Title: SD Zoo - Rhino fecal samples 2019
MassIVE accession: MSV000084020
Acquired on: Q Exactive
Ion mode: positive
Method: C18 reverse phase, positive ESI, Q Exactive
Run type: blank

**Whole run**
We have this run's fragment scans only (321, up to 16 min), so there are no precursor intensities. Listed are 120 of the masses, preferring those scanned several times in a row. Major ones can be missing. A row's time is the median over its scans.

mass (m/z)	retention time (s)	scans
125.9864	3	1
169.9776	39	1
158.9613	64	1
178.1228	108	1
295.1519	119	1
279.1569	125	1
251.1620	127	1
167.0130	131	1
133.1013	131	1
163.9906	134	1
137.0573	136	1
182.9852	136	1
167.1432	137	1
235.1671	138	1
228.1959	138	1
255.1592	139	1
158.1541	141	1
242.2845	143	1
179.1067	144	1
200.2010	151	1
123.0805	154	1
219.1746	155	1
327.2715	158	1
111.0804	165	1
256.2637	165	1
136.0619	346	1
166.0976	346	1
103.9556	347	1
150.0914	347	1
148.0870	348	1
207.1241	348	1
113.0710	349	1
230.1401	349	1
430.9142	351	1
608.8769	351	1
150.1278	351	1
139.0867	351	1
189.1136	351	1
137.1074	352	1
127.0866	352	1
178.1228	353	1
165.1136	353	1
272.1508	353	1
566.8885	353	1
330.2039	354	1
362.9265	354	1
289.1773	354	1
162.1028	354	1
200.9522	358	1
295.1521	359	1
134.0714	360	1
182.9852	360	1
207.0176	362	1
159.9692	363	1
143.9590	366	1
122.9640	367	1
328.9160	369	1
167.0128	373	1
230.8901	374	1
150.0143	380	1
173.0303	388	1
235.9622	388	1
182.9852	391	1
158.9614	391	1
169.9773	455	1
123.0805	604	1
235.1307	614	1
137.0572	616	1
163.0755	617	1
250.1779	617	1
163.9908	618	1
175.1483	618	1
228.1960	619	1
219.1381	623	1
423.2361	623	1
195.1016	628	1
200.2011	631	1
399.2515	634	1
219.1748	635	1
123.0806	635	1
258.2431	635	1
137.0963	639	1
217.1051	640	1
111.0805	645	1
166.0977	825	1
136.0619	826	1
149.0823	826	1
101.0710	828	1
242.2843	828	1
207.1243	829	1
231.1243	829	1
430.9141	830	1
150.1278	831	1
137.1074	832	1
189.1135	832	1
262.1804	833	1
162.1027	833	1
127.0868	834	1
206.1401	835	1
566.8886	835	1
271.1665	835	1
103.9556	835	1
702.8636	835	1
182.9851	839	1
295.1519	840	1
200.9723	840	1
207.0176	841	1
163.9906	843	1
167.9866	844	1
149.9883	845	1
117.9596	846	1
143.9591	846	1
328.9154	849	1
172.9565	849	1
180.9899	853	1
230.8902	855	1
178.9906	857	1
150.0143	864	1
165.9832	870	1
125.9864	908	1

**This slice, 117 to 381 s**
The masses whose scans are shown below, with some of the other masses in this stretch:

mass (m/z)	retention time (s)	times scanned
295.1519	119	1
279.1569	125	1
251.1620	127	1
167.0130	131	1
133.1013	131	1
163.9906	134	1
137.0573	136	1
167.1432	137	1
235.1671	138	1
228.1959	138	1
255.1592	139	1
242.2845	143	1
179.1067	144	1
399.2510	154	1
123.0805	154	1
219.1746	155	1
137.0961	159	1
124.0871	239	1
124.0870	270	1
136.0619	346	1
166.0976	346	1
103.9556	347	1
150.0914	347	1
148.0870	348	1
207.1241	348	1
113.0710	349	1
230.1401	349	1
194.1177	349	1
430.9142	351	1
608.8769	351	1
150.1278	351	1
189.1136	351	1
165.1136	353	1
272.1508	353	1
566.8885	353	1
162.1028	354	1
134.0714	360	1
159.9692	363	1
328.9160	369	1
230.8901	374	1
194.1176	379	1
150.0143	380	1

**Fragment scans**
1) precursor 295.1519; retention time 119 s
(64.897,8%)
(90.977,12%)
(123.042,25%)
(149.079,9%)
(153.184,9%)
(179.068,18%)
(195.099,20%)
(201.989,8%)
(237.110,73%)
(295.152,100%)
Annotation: C14H24NaO5+; most likely C14H24O5 as [M+Na]+. No structure assigned.
Peak formulas, by exact mass: 123.042: C5H8NaO2+ | 179.068: C8H12NaO3+ | 195.099: C9H16NaO3+ | 237.110: C11H18NaO4+ | 295.152: precursor
Chance of each structure for C14H24O5 [M+Na]+: CC(CC1COC(C)(C)O1)C1OC(C)(C)OC1C=O 5% | CC=CC1OC(C)(C)OC1C(O)C1COC(C)(C)O1 5% | not listed 90%

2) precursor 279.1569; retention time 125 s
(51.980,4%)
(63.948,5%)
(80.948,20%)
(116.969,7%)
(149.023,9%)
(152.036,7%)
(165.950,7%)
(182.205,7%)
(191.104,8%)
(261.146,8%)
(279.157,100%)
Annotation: Tentative composition C14H24NaO4+.

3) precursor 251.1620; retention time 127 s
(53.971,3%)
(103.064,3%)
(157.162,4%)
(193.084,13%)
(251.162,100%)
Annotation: Tentative composition C13H24NaO3+.
Peak formulas, by exact mass: 193.084: C9H14NaO3+ | 251.162: precursor
Chance of each structure for C13H24O3 [M+Na]+: menthyl lactate, CC1CCC(C(C)C)C(OC(=O)C(C)O)C1 34% | not listed 66%

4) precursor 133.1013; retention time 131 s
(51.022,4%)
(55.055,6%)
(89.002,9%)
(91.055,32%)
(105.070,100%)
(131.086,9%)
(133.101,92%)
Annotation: The ion is C10H13+.
Peak formulas, by exact mass: 55.055: C4H7+ | 91.055: C7H7+ | 105.070: C8H9+ | 133.101: precursor

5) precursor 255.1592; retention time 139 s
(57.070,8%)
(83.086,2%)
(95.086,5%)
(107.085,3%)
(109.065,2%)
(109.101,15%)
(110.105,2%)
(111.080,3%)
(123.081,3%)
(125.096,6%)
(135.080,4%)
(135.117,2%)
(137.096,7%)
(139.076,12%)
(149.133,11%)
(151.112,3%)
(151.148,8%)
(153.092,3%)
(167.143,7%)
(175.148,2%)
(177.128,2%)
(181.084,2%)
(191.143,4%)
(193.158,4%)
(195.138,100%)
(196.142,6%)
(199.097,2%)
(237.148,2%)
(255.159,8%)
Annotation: The ion is C14H23O4+.
Peak formulas, by exact mass: 57.070: C4H9+ | 95.086: C7H11+ | 109.101: C8H13+ | 125.096: C8H13O+ | 137.096: C9H13O+ | 139.076: C8H11O2+ | 149.133: C11H17+ | 151.148: C11H19+ | 167.143: C11H19O+ | 191.143: C13H19O+ | 195.138: C12H19O2+ | 255.159: precursor

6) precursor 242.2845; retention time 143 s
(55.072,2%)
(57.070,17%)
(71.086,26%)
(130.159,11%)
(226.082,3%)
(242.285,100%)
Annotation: The ion is C16H36N+. Class: Organonitrogen compounds.
Peak formulas, by exact mass: 57.070: C4H9+ | 71.086: C5H11+ | 130.159: C8H20N+ | 242.285: precursor

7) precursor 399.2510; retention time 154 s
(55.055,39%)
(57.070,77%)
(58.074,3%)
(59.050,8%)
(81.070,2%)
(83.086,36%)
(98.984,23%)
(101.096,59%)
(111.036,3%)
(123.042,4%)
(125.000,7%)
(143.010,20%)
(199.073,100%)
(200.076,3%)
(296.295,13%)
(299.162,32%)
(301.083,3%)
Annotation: [M+H]+ of C18H39O7P: Tri(butoxyethyl)phosphate, CCCCOCCOP(=O)(OCCOCCCC)OCCOCCCC, or an isomer much like it. Class: Organic phosphoric acids and derivatives.
Peak formulas, by exact mass: 55.055: C4H7+ | 57.070: C4H9+ | 59.050: C3H7O+ | 83.086: C6H11+ | 98.984: H4O4P+ | 101.096: C6H13O+ | 125.000: C2H6O4P+ | 143.010: C2H8O5P+ | 199.073: C6H16O5P+ | 299.162: C12H28O6P+
Chance of each structure for C18H39O7P [M+H]+: Tri(butoxyethyl)phosphate, CCCCOCCOP(=O)(OCCOCCCC)OCCOCCCC 48% | not listed 52%

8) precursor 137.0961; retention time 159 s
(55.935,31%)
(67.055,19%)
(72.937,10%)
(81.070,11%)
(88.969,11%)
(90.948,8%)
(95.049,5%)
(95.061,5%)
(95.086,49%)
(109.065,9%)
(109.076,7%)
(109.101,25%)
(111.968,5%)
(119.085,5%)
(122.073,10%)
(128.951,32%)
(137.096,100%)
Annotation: The ion is C9H13O+.
Peak formulas, by exact mass: 67.055: C5H7+ | 81.070: C6H9+ | 95.049: C6H7O+ | 95.086: C7H11+ | 109.065: C7H9O+ | 109.101: C8H13+ | 119.085: C9H11+ | 122.073: C8H10O+• | 137.096: precursor

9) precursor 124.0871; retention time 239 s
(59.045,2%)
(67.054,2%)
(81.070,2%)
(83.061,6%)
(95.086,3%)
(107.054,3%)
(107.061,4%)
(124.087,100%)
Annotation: The ion is C6H10N3+.
Peak formulas, by exact mass: 67.054: C5H7+ | 83.061: C4H7N2+ | 107.061: C6H7N2+ | 124.087: precursor

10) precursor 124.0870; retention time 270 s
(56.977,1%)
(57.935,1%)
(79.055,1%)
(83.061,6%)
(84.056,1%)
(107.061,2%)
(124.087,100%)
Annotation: The ion is C6H10N3+.
Peak formulas, by exact mass: 83.061: C4H7N2+ | 84.056: C3H6N3+ | 107.061: C6H7N2+ | 124.087: precursor

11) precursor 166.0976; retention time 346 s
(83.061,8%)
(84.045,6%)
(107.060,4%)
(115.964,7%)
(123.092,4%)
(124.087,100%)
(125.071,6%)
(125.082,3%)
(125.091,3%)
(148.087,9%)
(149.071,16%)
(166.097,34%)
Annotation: The ion is C8H12N3O+.
Peak formulas, by exact mass: 83.061: C4H7N2+ | 84.045: C4H6NO+ | 123.092: C7H11N2+ | 124.087: C6H10N3+ | 125.071: C6H9N2O+ | 148.087: C8H10N3+ | 149.071: C8H9N2O+ | 166.097: precursor

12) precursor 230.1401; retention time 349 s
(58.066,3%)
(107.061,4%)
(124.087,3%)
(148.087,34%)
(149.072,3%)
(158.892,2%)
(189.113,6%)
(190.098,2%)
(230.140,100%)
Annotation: The ion is C12H16N5+. Class: Diazines.
Peak formulas, by exact mass: 58.066: C3H8N+ | 107.061: C6H7N2+ | 124.087: C6H10N3+ | 148.087: C8H10N3+ | 189.113: C10H13N4+ | 230.140: precursor

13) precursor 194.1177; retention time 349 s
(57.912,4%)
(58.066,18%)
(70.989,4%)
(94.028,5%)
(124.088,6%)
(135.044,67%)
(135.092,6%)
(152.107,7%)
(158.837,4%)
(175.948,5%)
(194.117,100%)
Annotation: C11H16NO2+; most likely C11H15NO2 as [M+H]+. No structure assigned.
Peak formulas, by exact mass: 58.066: C3H8N+ | 94.028: C5H4NO+ | 135.044: C8H7O2+ | 152.107: C9H14NO+ | 194.117: precursor
Chance of each structure for C11H15NO2 [M+H]+: 1,3-Benzodioxolylbutanamine, CCC(N)Cc1ccc2c(c1)OCO2 12% | CNC(C)Cc1cccc(C(=O)O)c1 (in silico) 5% | 3-[[ethyl(methyl)amino]methyl]benzoic acid, CCN(C)Cc1cccc(C(=O)O)c1 3% | not listed 80%

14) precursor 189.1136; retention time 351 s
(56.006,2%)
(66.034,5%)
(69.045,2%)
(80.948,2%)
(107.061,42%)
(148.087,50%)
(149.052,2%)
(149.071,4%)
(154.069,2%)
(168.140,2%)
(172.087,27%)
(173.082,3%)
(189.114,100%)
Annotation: The ion is C10H13N4+. May be an in-source fragment.
Peak formulas, by exact mass: 66.034: C4H4N+ | 69.045: C3H5N2+ | 107.061: C6H7N2+ | 148.087: C8H10N3+ | 172.087: C10H10N3+ | 173.082: C9H9N4+ | 189.114: precursor

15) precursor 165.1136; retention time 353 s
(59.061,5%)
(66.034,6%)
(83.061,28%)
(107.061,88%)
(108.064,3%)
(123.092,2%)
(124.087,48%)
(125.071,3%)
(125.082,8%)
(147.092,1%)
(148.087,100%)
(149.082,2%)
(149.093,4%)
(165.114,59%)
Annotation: The ion is C8H13N4+.
Peak formulas, by exact mass: 59.061: C2H7N2+ | 66.034: C4H4N+ | 83.061: C4H7N2+ | 107.061: C6H7N2+ | 124.087: C6H10N3+ | 125.082: C5H9N4+ | 148.087: C8H10N3+ | 165.114: precursor

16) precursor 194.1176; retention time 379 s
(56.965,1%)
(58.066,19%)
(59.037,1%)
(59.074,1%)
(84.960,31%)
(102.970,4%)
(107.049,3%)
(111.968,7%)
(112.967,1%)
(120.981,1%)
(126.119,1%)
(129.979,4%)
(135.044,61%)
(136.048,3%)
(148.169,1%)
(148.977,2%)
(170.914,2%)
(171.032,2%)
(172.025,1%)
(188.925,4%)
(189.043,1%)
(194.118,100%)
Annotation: The ion is C11H16NO2+.
Peak formulas, by exact mass: 58.066: C3H8N+ | 107.049: C7H7O+ | 135.044: C8H7O2+ | 194.118: precursor
Chance of each structure for C11H16NO2 [M]+: (4-carboxyphenyl)methyl-trimethylazanium, C[N+](C)(C)Cc1ccc(C(=O)O)cc1 32% | (3-carboxyphenyl)methyl-trimethylazanium, C[N+](C)(C)Cc1cccc(C(=O)O)c1 5% | not listed 63%

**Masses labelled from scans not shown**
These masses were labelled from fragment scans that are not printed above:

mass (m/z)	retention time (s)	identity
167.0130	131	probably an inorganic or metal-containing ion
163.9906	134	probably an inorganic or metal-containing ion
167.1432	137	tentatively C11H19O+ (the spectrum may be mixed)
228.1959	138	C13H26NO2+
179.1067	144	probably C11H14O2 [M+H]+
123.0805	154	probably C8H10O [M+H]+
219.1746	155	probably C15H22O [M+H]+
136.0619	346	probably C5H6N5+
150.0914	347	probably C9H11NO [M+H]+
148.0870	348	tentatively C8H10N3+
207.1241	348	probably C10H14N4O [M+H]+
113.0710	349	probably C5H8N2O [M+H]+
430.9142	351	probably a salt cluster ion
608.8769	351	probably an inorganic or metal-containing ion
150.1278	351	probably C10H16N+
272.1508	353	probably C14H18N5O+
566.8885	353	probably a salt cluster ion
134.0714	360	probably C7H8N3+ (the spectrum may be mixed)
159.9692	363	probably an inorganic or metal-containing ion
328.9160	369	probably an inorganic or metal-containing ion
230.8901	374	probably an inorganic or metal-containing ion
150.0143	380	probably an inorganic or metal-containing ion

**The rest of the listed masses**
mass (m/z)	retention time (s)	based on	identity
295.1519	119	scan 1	probably C14H24O5 [M+Na]+
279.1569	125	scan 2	tentatively C14H24NaO4+
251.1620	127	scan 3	tentatively C13H24NaO3+
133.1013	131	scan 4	C10H13+
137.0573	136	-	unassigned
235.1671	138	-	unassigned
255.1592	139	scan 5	C14H23O4+
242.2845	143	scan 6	C16H36N+
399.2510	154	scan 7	Tri(butoxyethyl)phosphate or an isomer, C18H39O7P [M+H]+, usually a lab contaminant
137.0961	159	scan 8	C9H13O+
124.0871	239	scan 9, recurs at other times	C6H10N3+ (perhaps background, or a peak's tail)
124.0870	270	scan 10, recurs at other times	C6H10N3+ (perhaps background, or a peak's tail)
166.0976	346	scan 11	C8H12N3O+
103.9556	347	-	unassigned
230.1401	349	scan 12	C12H16N5+
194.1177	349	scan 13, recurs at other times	probably C11H15NO2 [M+H]+ (perhaps background, or a peak's tail)
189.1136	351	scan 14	C10H13N4+
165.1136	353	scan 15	C8H13N4+
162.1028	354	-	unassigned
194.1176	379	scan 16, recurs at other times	C11H16NO2+ (perhaps background, or a peak's tail)